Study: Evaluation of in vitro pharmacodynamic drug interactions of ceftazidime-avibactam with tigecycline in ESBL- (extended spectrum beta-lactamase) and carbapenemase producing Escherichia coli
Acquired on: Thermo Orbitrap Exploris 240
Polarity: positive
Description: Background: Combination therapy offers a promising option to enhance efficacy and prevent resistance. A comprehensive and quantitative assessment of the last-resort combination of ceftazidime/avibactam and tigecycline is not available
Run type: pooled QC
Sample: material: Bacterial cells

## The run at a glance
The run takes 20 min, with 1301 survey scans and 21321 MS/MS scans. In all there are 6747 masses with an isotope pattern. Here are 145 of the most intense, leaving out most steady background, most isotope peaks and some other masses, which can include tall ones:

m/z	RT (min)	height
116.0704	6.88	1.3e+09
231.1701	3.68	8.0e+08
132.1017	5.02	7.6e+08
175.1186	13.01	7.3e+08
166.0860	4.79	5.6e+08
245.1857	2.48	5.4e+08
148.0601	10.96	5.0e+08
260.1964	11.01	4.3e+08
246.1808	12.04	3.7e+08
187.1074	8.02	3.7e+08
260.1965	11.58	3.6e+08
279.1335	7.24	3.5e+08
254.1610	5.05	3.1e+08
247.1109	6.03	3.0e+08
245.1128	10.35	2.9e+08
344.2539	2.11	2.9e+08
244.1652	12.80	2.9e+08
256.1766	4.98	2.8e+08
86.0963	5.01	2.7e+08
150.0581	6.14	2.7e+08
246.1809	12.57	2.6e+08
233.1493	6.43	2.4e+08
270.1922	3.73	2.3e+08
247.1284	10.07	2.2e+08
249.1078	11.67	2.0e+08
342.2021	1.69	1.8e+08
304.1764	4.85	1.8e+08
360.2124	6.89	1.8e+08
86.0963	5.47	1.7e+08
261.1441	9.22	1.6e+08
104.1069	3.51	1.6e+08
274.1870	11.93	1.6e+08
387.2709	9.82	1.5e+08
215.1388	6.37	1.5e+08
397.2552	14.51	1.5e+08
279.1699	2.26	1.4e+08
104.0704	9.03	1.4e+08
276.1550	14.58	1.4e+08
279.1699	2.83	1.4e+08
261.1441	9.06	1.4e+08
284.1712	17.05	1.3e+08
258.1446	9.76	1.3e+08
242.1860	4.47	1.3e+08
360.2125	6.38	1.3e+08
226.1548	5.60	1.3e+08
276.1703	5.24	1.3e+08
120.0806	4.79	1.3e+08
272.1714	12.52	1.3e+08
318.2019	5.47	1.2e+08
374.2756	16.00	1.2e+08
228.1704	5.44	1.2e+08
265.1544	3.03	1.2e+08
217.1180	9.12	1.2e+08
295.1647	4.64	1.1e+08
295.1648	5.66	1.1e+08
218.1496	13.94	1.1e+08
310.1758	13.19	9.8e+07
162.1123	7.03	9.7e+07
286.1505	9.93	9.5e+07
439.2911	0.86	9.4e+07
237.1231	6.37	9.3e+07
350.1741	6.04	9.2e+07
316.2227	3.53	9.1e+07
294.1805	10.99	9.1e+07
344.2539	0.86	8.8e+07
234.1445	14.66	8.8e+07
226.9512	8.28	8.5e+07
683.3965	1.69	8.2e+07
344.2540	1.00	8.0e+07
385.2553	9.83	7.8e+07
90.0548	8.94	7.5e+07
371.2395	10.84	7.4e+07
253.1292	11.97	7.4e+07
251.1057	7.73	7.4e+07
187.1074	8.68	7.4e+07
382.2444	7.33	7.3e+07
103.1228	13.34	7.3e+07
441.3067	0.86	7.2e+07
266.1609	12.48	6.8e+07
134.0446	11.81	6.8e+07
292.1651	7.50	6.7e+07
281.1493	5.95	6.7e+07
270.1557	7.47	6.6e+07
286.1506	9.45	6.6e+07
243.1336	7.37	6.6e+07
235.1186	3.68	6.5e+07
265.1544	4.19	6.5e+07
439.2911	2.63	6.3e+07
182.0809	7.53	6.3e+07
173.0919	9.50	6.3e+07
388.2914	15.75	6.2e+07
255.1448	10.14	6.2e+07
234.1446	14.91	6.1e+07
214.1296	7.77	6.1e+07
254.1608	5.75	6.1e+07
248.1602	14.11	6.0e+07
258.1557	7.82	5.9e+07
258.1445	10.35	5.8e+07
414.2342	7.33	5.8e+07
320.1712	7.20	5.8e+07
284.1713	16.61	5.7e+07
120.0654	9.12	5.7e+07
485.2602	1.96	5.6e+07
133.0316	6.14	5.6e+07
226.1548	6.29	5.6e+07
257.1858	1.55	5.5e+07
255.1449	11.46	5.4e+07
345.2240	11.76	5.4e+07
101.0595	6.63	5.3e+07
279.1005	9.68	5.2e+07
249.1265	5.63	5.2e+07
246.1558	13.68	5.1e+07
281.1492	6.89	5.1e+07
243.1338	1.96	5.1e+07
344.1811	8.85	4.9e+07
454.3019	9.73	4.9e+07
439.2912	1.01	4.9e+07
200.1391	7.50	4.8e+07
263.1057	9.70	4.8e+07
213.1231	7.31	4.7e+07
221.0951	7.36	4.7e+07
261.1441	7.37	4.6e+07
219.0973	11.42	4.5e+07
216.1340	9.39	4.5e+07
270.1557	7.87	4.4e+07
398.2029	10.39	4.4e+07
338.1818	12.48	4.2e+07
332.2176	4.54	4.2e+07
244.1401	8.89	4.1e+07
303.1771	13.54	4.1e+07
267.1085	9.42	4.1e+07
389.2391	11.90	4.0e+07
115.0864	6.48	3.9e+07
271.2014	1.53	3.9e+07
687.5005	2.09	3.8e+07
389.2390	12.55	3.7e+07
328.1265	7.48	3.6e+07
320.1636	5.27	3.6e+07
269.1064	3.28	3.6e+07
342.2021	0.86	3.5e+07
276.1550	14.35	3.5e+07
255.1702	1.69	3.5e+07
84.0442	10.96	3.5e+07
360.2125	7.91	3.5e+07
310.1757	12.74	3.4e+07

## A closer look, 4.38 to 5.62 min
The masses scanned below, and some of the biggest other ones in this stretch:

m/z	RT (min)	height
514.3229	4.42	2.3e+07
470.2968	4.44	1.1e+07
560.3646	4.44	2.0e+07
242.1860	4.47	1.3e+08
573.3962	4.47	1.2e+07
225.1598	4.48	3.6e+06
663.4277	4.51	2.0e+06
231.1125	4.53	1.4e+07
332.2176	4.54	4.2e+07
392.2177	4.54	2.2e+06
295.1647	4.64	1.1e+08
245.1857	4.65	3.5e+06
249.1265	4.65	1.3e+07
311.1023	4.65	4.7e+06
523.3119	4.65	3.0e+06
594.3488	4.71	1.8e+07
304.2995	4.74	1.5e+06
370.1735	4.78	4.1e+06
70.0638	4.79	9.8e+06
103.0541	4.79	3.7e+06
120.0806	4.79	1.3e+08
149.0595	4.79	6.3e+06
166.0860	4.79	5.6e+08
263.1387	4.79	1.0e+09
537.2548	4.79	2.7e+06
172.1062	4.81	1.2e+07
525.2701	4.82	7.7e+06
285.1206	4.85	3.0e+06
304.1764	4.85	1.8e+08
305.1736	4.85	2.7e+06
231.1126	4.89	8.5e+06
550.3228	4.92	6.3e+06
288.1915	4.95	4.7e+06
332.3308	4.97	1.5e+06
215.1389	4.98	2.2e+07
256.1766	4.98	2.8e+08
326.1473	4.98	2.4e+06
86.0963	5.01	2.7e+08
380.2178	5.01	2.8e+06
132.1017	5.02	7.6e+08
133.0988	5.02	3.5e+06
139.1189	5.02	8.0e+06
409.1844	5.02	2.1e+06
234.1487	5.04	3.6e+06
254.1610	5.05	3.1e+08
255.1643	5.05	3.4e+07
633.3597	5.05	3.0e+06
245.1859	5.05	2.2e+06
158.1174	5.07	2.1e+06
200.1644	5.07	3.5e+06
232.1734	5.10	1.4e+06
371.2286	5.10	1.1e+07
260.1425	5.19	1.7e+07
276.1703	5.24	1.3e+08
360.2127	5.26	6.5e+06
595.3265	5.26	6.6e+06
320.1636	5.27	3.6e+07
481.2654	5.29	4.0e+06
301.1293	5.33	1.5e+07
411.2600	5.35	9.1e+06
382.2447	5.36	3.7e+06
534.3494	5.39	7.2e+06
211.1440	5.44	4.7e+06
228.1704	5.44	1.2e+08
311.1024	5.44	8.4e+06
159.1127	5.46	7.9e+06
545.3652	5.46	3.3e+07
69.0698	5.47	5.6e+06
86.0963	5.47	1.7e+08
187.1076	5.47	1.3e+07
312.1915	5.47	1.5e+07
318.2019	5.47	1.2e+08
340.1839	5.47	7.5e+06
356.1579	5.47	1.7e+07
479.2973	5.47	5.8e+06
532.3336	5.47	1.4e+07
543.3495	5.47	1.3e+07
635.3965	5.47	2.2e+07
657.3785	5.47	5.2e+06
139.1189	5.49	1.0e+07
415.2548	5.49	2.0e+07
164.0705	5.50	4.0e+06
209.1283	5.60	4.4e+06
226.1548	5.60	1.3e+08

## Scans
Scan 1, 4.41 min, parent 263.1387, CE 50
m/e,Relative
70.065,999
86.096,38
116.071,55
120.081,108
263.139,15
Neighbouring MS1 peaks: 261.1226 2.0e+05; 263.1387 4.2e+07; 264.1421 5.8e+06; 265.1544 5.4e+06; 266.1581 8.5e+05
Tentatively Prolylyphenylalanine, O=C(O)C(Cc1ccccc1)NC(=O)C1CCCN1 or a related isomer (C14H18N2O3, [M+H]+). Class: Carboxylic acids and derivatives.
Peaks: 263.139: C14H19N2O3+ precursor | 120.081: C8H10N+ | 116.071: C5H10NO2+ | 70.065: C4H8N+

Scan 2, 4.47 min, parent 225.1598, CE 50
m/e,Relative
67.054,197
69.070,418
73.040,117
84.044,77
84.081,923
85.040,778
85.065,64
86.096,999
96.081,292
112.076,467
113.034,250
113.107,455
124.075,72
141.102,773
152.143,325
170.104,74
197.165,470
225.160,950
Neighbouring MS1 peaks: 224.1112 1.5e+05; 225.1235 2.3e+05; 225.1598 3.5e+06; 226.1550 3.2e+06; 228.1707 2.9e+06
Ion formula probably C12H21N2O2+.
Peaks: 225.160: C12H21N2O2+ precursor | 197.165: C11H21N2O+ (CO lost) | 152.143: C10H18N+ (C2H3NO2 lost) | 141.102: C7H13N2O+ (C5H8O lost) | 124.075: C7H10NO+ | 113.107: C6H13N2+ | 113.034: C4H5N2O2+ | 112.076: C6H10NO+ | 96.081: C6H10N+ | 86.096: C5H12N+ | 85.065: C5H9O+ | 85.040: C3H5N2O+ | 84.081: C5H10N+ | 84.044: C4H6NO+ | 73.040: C2H5N2O+ | 69.070: C5H9+ | 67.054: C5H7+

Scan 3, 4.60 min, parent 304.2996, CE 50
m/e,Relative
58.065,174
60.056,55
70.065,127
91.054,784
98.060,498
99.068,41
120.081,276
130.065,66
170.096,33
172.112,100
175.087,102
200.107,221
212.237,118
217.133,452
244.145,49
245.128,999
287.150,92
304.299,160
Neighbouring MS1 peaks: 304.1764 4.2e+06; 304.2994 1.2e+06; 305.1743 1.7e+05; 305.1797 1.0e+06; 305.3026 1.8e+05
Ion formula probably C21H38N+. Much of the strong signal is not assigned to this ion. The spectrum may be mixed.

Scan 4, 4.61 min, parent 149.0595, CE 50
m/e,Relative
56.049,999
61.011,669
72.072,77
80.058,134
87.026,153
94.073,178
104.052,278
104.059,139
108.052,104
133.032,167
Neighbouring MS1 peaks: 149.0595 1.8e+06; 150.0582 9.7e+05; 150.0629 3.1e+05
The ion is C9H9O2+. This ion alone may not settle the call. Much of the strong signal is not assigned to this ion.

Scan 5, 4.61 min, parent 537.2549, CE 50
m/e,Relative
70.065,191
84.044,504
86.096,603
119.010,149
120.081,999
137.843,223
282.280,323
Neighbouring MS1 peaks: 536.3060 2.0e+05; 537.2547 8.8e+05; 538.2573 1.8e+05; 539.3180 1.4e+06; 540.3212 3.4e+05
Ion formula probably C25H37N4O9+.
Peaks: 120.081: C8H10N+ | 86.096: C5H12N+ | 84.044: C4H6NO+ | 70.065: C4H8N+

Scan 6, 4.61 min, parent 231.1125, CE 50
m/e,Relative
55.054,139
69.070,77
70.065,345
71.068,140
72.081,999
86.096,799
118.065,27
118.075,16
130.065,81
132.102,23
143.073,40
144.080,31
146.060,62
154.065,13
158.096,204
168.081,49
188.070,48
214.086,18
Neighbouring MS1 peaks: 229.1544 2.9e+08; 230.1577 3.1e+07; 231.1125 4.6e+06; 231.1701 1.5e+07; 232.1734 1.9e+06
[M+H]+ of C13H14N2O2, probably Tetrahydroharman-3-carboxylic acid, CC1NC(C(=O)O)Cc2c1[nH]c1ccccc21. The spectrum may be mixed.
Peaks: 188.070: C11H10NO2+ (C2H5N lost) | 168.081: C12H10N+ (CH5NO2 lost) | 158.096: C11H12N+ (C2H3NO2 lost) | 146.060: C9H8NO+ (C4H7NO lost) | 130.065: C9H8N+ indolylmethyl (quinolinium) | 72.081: C4H10N+ | 70.065: C4H8N+ | 69.070: C5H9+ | 55.054: C4H7+
Chance of each structure for C13H14N2O2 [M+H]+: 0.83 Tetrahydroharman-3-carboxylic acid, CC1NC(C(=O)O)Cc2c1[nH]c1ccccc21 | 0.17 other

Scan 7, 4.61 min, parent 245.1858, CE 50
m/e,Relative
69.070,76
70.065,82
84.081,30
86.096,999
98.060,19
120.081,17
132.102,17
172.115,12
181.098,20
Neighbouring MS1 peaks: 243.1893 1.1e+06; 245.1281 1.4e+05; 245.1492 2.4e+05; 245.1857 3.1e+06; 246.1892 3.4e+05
Tentatively H-Leu-Ile-OH, CCC(C)C(NC(=O)C(N)CC(C)C)C(=O)O or a related isomer (C12H24N2O3, [M+H]+). Class: Carboxylic acids and derivatives.
Peaks: 86.096: C5H12N+ | 70.065: C4H8N+ | 69.070: C5H9+

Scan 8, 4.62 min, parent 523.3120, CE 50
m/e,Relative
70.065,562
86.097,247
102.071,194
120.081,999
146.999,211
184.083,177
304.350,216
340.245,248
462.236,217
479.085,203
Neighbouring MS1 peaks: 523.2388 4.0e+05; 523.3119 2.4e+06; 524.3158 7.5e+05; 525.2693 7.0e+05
Low-mass fragments fit 120.081 C8H10N+, 86.097 C5H12N+, 70.065 C4H8N+.

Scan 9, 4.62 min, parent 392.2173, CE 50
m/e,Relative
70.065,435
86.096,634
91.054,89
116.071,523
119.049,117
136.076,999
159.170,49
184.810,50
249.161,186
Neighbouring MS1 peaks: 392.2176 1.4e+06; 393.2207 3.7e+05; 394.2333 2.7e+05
Tentatively Tyr-Ile-Pro, CCC(C)C(NC(=O)C(N)Cc1ccc(O)cc1)C(=O)N1CCCC1C(=O)O or a related isomer (C20H29N3O5, [M+H]+). Class: Carboxylic acids and derivatives.
Peaks: 136.076: C8H10NO+ | 119.049: C8H7O+ | 116.071: C5H10NO2+ | 91.054: C7H7+ | 86.096: C5H12N+ | 70.065: C4H8N+
Chance of each structure for C20H29N3O5 [M+H]+: 0.25 Tyr-Ile-Pro, CCC(C)C(NC(=O)C(N)Cc1ccc(O)cc1)C(=O)N1CCCC1C(=O)O | 0.05 Tyr-Leu-Pro, CC(C)CC(NC(=O)C(N)Cc1ccc(O)cc1)C(=O)N1CCCC1C(=O)O | 0.03 Leu-Tyr-Pro, CC(C)CC(N)C(=O)NC(Cc1ccc(O)cc1)C(=O)N1CCCC1C(=O)O | 0.03 Ile-Tyr-Pro, CCC(C)C(N)C(=O)NC(Cc1ccc(O)cc1)C(=O)N1CCCC1C(=O)O | 0.64 other

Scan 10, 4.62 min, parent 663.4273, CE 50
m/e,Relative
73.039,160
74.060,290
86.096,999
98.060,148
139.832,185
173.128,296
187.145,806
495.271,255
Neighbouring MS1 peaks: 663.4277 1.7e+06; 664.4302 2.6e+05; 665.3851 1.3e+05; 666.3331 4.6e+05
Ion formula probably C30H59N6O10+.
Peaks: 187.145: C9H19N2O2+ | 173.128: C8H17N2O2+ | 98.060: C5H8NO+ | 86.096: C5H12N+ | 74.060: C3H8NO+ | 73.039: C2H5N2O+
Chance of each structure for C15H29N3O5 [2M+H]+: 0.12 Thr-Val-Leu, CC(C)CC(NC(=O)C(NC(=O)C(N)C(C)O)C(C)C)C(=O)O | 0.88 other

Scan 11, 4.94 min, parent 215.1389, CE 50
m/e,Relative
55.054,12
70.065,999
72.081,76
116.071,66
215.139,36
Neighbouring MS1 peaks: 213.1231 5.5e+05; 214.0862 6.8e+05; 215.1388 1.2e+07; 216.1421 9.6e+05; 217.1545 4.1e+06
[M+H]+ of C10H18N2O3; probably H-Pro-Val-OH, CC(C)C(NC(=O)C1CCCN1)C(=O)O or a near isomer. Class: Carboxylic acids and derivatives.
Peaks: 215.139: C10H19N2O3+ precursor | 116.071: C5H10NO2+ (C5H9NO lost) | 72.081: C4H10N+ | 70.065: C4H8N+

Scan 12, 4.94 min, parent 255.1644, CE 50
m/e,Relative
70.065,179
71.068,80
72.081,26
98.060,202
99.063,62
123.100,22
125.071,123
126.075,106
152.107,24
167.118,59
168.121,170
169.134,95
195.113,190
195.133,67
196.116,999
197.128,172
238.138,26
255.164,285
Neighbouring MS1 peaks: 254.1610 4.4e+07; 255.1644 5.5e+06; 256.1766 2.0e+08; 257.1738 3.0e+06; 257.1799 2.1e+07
The ion is C11H20N5O2+. The selected precursor is its M+1 isotope peak.

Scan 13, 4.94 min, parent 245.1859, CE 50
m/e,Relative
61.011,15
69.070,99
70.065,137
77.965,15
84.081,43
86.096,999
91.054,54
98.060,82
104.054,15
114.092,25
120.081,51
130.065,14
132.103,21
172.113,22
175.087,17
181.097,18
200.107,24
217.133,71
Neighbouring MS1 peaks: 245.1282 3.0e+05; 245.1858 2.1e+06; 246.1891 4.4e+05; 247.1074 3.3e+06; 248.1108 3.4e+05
Tentatively H-Leu-Ile-OH, CCC(C)C(NC(=O)C(N)CC(C)C)C(=O)O or a related isomer (C12H24N2O3, [M+H]+). Class: Carboxylic acids and derivatives.
Peaks: 120.081: C8H10N+ | 98.060: C5H8NO+ | 91.054: C7H7+ | 86.096: C5H12N+ | 84.081: C5H10N+ | 70.065: C4H8N+ | 69.070: C5H9+

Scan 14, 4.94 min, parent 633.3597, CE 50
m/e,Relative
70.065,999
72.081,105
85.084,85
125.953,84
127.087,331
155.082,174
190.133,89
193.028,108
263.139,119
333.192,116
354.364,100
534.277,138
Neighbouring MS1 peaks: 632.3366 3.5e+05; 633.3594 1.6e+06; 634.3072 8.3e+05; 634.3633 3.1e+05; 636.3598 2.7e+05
Likely formula C31H48N6O8 ([M+H]+, ion C31H49N6O8+). Class: Polypeptides.
Peaks: 333.192: C17H25N4O3+ | 263.139: C14H19N2O3+ | 190.133: C11H16N3+ | 155.082: C7H11N2O2+ | 127.087: C6H11N2O+ | 72.081: C4H10N+ | 70.065: C4H8N+

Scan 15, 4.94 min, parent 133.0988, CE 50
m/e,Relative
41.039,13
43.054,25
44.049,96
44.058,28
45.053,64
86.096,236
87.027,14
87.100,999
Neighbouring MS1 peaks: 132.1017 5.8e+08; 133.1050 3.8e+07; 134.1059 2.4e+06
Low-mass fragments fit 86.096 C5H12N+, 44.049 C2H6N+. The spectrum may be mixed.

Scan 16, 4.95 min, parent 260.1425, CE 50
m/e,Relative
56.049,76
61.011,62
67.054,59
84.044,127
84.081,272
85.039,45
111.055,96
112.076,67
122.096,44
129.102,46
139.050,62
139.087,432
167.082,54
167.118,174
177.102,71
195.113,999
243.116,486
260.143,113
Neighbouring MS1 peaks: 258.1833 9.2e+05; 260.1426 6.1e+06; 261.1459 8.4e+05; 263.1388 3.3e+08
Likely formula C11H21N3O2S ([M+H]+, ion C11H22N3O2S+).
Peaks: 260.143: C11H22N3O2S+ precursor | 243.116: C11H19N2O2S+ (NH3 lost) | 195.113: C10H15N2O2+ | 177.102: C10H13N2O+ | 167.118: C9H15N2O+ (C2H7NOS lost) | 167.082: C8H11N2O2+ | 139.087: C7H11N2O+ | 139.050: C6H7N2O2+ | 129.102: C6H13N2O+ | 122.096: C8H12N+ | 112.076: C6H10NO+ | 111.055: C5H7N2O+ | 85.039: C3H5N2O+ | 84.081: C5H10N+ | 84.044: C4H6NO+ | 67.054: C5H7+ | 61.011: C2H5S+ | 56.049: C3H6N+

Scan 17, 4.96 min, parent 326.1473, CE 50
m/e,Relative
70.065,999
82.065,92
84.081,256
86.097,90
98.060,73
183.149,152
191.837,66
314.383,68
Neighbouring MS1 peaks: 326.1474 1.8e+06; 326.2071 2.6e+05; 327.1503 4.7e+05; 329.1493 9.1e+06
Likely formula C13H25N3O4 ([M+K]+, ion C13H25KN3O4+). This ion alone may not settle the call.
Peaks: 183.149: C10H19N2O+ | 98.060: C5H8NO+ | 86.097: C5H12N+ | 84.081: C5H10N+ | 82.065: C5H8N+ | 70.065: C4H8N+

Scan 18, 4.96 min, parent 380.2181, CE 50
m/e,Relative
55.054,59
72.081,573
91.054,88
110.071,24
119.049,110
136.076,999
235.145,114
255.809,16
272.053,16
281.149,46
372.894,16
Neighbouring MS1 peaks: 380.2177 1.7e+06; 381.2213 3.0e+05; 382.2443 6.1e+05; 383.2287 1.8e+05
Likely formula C19H29N3O5 ([M+H]+, ion C19H30N3O5+).
Peaks: 281.149: C14H21N2O4+ (C5H9NO lost) | 235.145: C13H19N2O2+ | 136.076: C8H10NO+ | 119.049: C8H7O+ | 91.054: C7H7+ | 72.081: C4H10N+ | 55.054: C4H7+
Chance of each structure for C19H29N3O5 [M+H]+: 0.23 Val-tyr-val, CC(C)C(N)C(=O)NC(Cc1ccc(O)cc1)C(=O)NC(C(=O)O)C(C)C | 0.07 Tyr-Val-Val, CC(C)C(NC(=O)C(NC(=O)C(N)Cc1ccc(O)cc1)C(C)C)C(=O)O | 0.70 other

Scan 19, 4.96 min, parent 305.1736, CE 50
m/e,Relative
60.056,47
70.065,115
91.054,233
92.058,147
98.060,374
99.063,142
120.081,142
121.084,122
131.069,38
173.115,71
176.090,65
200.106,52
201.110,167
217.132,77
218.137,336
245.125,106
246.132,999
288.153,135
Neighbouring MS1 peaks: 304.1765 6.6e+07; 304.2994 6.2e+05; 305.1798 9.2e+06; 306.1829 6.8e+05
Low-mass fragments fit 120.081 C8H10N+, 98.060 C5H8NO+, 91.054 C7H7+, 70.065 C4H8N+. The spectrum may be mixed.

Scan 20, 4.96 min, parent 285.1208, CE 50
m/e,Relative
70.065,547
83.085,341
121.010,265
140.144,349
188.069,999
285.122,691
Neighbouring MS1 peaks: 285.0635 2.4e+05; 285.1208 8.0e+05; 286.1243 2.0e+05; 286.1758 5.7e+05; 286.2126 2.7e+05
This mass peaks at the same time as that of scan 1, and the two masses fit one molecule, C14H18N2O3, as [M+H]+ there and [M+Na]+ here. The ion is then C14H18N2NaO3+.

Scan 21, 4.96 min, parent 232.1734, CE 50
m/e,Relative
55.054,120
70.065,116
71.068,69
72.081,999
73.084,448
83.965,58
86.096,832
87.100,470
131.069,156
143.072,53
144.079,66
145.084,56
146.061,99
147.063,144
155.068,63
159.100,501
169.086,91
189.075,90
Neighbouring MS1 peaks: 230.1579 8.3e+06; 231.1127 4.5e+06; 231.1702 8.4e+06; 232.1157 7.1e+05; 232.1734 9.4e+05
Tentatively ValylIsoleucine, CCC(C)C(NC(=O)C(N)C(C)C)C(=O)O or a related isomer (C11H22N2O3, [M+H]+). Class: Carboxylic acids and derivatives. The selected precursor is its M+1 isotope peak.

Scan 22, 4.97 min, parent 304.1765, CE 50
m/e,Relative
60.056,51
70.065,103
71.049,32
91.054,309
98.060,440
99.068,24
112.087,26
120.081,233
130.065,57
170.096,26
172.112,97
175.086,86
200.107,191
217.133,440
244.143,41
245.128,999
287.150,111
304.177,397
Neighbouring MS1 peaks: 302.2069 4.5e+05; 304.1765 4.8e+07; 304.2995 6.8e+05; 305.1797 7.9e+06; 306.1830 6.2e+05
[M+H]+ of C15H21N5O2; probably N=C(N)NCCCC1NC(=O)C(Cc2ccccc2)NC1=O or a near isomer. Class: Carboxylic acids and derivatives.
Peaks: 304.177: C15H22N5O2+ precursor | 287.150: C15H19N4O2+ (NH3 lost) | 245.128: C14H17N2O2+ (CH5N3 lost) | 244.143: C14H18N3O+ (CH4N2O lost) | 217.133: C13H17N2O+ (C2H5N3O lost) | 200.107: C13H14NO+ | 175.086: C10H11N2O+ | 172.112: C12H14N+ | 130.065: C9H8N+ | 120.081: C8H10N+ | 98.060: C5H8NO+ | 91.054: C7H7+ | 70.065: C4H8N+

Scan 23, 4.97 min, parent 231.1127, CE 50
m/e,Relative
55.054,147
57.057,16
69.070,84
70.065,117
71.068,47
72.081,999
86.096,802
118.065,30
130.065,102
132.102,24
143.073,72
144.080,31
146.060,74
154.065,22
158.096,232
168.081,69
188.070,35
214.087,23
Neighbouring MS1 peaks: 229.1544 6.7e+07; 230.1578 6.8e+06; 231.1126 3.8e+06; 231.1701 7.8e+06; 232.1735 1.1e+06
[M+H]+ of C13H14N2O2, probably Tetrahydroharman-3-carboxylic acid, CC1NC(C(=O)O)Cc2c1[nH]c1ccccc21. The spectrum may be mixed.
Peaks: 168.081: C12H10N+ (CH5NO2 lost) | 158.096: C11H12N+ (C2H3NO2 lost) | 146.060: C9H8NO+ (C4H7NO lost) | 130.065: C9H8N+ indolylmethyl (quinolinium) | 72.081: C4H10N+ | 70.065: C4H8N+ | 69.070: C5H9+ | 55.054: C4H7+
Chance of each structure for C13H14N2O2 [M+H]+: 0.83 Tetrahydroharman-3-carboxylic acid, CC1NC(C(=O)O)Cc2c1[nH]c1ccccc21 | 0.17 other

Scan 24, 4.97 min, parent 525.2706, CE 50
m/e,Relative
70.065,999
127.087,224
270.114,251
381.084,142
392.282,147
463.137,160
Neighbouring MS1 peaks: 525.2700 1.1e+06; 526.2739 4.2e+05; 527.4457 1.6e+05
This mass peaks at the same time as that of scan 1, and the two masses fit one molecule, C14H18N2O3, as [M+H]+ there and [2M+H]+ here. The ion is then C28H37N4O6+.
Peaks: 392.282: C26H36N2O+• | 270.114: C19H14N2+• | 127.087: C6H11N2O+ | 70.065: C4H8N+

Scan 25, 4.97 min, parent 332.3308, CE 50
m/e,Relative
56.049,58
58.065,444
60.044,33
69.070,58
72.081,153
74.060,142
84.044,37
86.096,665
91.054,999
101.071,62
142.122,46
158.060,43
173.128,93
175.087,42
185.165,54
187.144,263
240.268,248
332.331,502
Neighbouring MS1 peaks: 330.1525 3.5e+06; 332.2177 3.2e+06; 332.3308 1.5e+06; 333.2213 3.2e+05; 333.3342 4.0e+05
[M]+ of C23H42N; probably Benzyl-dimethyl-tetradecylammonium, CCCCCCCCCCCCCC[N+](C)(C)Cc1ccccc1 or a near isomer. The spectrum may be mixed.
Peaks: 332.331: C23H42N+ precursor | 240.268: C16H34N+ (C7H8 lost) | 91.054: C7H7+ | 86.096: C5H12N+ | 72.081: C4H10N+ | 69.070: C5H9+ | 58.065: C3H8N+ | 56.049: C3H6N+

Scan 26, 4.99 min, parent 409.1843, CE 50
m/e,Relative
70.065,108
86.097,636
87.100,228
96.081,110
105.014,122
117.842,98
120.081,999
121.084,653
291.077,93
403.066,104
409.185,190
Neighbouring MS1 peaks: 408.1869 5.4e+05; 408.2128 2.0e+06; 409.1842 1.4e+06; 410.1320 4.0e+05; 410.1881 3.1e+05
Likely formula C17H30N4O5 ([M+K]+, ion C17H30KN4O5+). Class: Polypeptides. This ion alone may not settle the call.
Peaks: 409.185: C17H30KN4O5+ precursor | 120.081: C8H10N+ | 96.081: C6H10N+ | 86.097: C5H12N+ | 70.065: C4H8N+

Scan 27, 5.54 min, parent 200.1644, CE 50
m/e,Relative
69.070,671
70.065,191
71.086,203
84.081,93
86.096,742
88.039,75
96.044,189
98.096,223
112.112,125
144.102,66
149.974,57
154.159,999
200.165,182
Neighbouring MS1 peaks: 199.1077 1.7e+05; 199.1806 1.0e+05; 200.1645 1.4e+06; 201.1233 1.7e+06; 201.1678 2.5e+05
Likely formula C11H21NO2 ([M+H]+, ion C11H22NO2+).
Peaks: 200.165: C11H22NO2+ precursor | 154.159: C10H20N+ (CH2O2 lost) | 144.102: C7H14NO2+ (C4H8 lost) | 112.112: C7H14N+ (C4H8O2 lost) | 98.096: C6H12N+ | 96.044: C5H6NO+ | 88.039: C3H6NO2+ | 86.096: C5H12N+ | 84.081: C5H10N+ | 71.086: C5H11+ | 70.065: C4H8N+ | 69.070: C5H9+

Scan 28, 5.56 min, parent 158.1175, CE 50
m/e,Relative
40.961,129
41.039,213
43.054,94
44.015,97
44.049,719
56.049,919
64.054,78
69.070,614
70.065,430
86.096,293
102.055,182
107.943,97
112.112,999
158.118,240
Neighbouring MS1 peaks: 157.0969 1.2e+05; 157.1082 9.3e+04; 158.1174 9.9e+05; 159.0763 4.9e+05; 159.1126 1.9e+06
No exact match. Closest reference: Azepane-2-carboxylic acid, O=C(O)C1CCCCCN1 ([M+H]+ 144.1019), shifted by +14.0157 (+CH2). Likely C8H15NO2, observed as [M+H]+. Probably one more CH2 (methylated form or homolog); the site is not known. The link is tentative.
Peaks: 158.118: C8H16NO2+ precursor | 112.112: C7H14N+ (CH2O2 lost) | 70.065: C4H8N+ (C4H8O2 lost) | 69.070: C5H9+ (C3H7NO2 lost) | 56.049: C3H6N+ | 44.049: C2H6N+ | 43.054: C3H7+ | 41.039: C3H5+

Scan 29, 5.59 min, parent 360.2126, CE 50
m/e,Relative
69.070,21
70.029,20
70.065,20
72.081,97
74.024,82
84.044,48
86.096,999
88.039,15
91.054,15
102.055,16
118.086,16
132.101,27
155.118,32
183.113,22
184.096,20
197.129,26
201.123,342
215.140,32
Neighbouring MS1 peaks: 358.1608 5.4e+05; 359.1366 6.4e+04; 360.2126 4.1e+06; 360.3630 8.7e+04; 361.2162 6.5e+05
Likely formula C16H29N3O6 ([M+H]+, ion C16H30N3O6+).
Peaks: 201.123: C9H17N2O3+ | 86.096: C5H12N+ | 84.044: C4H6NO+ | 74.024: C2H4NO2+ | 72.081: C4H10N+

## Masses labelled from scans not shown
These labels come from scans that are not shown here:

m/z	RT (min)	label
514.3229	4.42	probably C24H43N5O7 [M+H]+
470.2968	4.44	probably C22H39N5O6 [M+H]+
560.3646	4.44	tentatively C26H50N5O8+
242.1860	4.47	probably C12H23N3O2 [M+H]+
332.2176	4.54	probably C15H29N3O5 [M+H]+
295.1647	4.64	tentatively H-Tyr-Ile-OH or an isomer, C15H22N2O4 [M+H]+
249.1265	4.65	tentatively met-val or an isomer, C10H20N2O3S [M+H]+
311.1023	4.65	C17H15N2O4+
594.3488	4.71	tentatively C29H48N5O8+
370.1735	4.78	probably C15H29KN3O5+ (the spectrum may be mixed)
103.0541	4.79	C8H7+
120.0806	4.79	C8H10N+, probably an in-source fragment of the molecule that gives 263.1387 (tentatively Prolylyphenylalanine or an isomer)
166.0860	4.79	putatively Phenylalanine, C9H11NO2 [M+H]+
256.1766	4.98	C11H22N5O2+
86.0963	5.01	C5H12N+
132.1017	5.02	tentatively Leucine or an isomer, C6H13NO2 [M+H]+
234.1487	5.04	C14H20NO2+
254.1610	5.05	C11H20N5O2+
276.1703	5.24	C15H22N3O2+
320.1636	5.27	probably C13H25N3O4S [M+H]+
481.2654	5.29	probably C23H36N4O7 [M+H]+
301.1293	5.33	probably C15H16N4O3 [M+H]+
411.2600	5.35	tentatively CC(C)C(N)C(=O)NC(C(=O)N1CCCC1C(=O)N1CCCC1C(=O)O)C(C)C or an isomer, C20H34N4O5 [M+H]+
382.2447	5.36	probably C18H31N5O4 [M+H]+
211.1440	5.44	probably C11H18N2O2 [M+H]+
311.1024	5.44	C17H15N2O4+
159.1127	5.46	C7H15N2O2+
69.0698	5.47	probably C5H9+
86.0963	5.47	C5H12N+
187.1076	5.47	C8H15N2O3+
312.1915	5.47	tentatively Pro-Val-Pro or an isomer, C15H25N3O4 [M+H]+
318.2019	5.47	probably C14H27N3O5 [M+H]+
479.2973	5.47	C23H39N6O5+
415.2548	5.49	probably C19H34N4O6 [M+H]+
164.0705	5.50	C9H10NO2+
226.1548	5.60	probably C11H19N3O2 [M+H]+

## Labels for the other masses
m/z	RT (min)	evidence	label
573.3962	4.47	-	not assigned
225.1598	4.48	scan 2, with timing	probably [M+H-NH3]+ of the molecule that gives 242.1860 (C12H23N3O2)
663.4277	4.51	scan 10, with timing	probably [2M+H]+ of the molecule that gives 332.2176 (C15H29N3O5)
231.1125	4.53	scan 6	likely Tetrahydroharman-3-carboxylic acid, C13H14N2O2 [M+H]+ (the spectrum may be mixed)
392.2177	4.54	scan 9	tentatively Tyr-Ile-Pro or an isomer, C20H29N3O5 [M+H]+
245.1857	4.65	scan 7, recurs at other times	tentatively H-Leu-Ile-OH or an isomer, C12H24N2O3 [M+H]+ (perhaps background, or a peak's tail)
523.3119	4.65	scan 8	not assigned
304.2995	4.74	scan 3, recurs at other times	tentatively C21H38N+ (the spectrum may be mixed) (perhaps background, or a peak's tail)
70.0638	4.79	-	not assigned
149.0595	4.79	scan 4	probably C9H9O2+ (the spectrum may be mixed)
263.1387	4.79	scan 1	tentatively Prolylyphenylalanine or an isomer, C14H18N2O3 [M+H]+
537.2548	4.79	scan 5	tentatively C25H37N4O9+
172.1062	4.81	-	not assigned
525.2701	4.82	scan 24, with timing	probably [2M+H]+ of the molecule that gives 263.1387 (tentatively Prolylyphenylalanine or an isomer)
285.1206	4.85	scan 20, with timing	probably [M+Na]+ of the molecule that gives 263.1387 (tentatively Prolylyphenylalanine or an isomer)
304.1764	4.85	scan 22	likely N=C(N)NCCCC1NC(=O)C(Cc2ccccc2)NC1=O or an isomer, C15H21N5O2 [M+H]+
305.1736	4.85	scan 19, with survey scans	probably an isotope peak of 304.1764
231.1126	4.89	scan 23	likely Tetrahydroharman-3-carboxylic acid, C13H14N2O2 [M+H]+ (the spectrum may be mixed)
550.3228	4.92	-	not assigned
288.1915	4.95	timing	probably [M+H]+ of the molecule that gives 326.1473 (C13H25N3O4)
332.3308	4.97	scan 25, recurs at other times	likely Benzyl-dimethyl-tetradecylammonium or an isomer, C23H42N [M]+ (the spectrum may be mixed), usually a lab contaminant (perhaps background, or a peak's tail)
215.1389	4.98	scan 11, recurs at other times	likely H-Pro-Val-OH or an isomer, C10H18N2O3 [M+H]+ (perhaps background, or a peak's tail)
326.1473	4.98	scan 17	probably C13H25N3O4 [M+K]+
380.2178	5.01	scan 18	probably C19H29N3O5 [M+H]+
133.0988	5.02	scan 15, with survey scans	probably an isotope peak of 132.1017
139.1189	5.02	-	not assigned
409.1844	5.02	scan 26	probably C17H30N4O5 [M+K]+
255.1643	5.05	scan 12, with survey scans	probably an isotope peak of 254.1610
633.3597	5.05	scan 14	probably C31H48N6O8 [M+H]+
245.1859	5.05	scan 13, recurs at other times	tentatively H-Leu-Ile-OH or an isomer, C12H24N2O3 [M+H]+ (perhaps background, or a peak's tail)
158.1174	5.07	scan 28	probably C8H15NO2 [M+H]+
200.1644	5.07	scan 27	probably C11H21NO2 [M+H]+
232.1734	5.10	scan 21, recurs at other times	perhaps an isotope peak of C11H23N2O3+ (perhaps background, or a peak's tail)
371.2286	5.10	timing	probably [M+H]+ of the molecule that gives 409.1844 (C17H30N4O5)
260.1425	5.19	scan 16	probably C11H21N3O2S [M+H]+
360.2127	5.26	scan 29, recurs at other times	probably C16H29N3O6 [M+H]+ (perhaps background, or a peak's tail)
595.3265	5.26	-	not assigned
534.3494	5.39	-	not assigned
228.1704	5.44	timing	probably [M+NH4]+ of the molecule that gives 211.1440 (C11H18N2O2)
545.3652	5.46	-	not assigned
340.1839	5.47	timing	probably [M+Na]+ of the molecule that gives 318.2019 (C14H27N3O5)
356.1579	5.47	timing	probably [M+K]+ of the molecule that gives 318.2019 (C14H27N3O5)
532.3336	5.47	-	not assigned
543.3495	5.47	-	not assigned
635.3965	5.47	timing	probably [2M+H]+ of the molecule that gives 318.2019 (C14H27N3O5)
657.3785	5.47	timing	probably [2M+Na]+ of the molecule that gives 318.2019 (C14H27N3O5)
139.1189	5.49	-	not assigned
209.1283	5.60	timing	probably [M+H-NH3]+ of the molecule that gives 226.1548 (C11H19N3O2)

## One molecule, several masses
- At 4.47 min, 2 masses probably come from one molecule, C12H23N3O2: 242.1860 [M+H]+ and 225.1598 [M+H-NH3]+.
- At 4.54 min, 2 masses probably come from one molecule, C15H29N3O5: 332.2176 [M+H]+ and 663.4277 [2M+H]+.
- At 4.79 min, 4 masses probably come from one molecule, tentatively Prolylyphenylalanine or an isomer (C14H18N2O3): 263.1387 [M+H]+, 285.1206 [M+Na]+, 525.2701 [2M+H]+ and 120.0806 fragment.
- At 4.98 min, 2 masses probably come from one molecule, C13H25N3O4: 326.1473 [M+K]+ and 288.1915 [M+H]+.
- At 5.02 min, 2 masses probably come from one molecule, C17H30N4O5: 409.1844 [M+K]+ and 371.2286 [M+H]+.
- At 5.44 min, 2 masses probably come from one molecule, C11H18N2O2: 211.1440 [M+H]+ and 228.1704 [M+NH4]+.
- At 5.47 min, 5 masses probably come from one molecule, C14H27N3O5: 318.2019 [M+H]+, 340.1839 [M+Na]+, 356.1579 [M+K]+, 635.3965 [2M+H]+ and 657.3785 [2M+Na]+.
- At 5.60 min, 2 masses probably come from one molecule, C11H19N3O2: 226.1548 [M+H]+ and 209.1283 [M+H-NH3]+.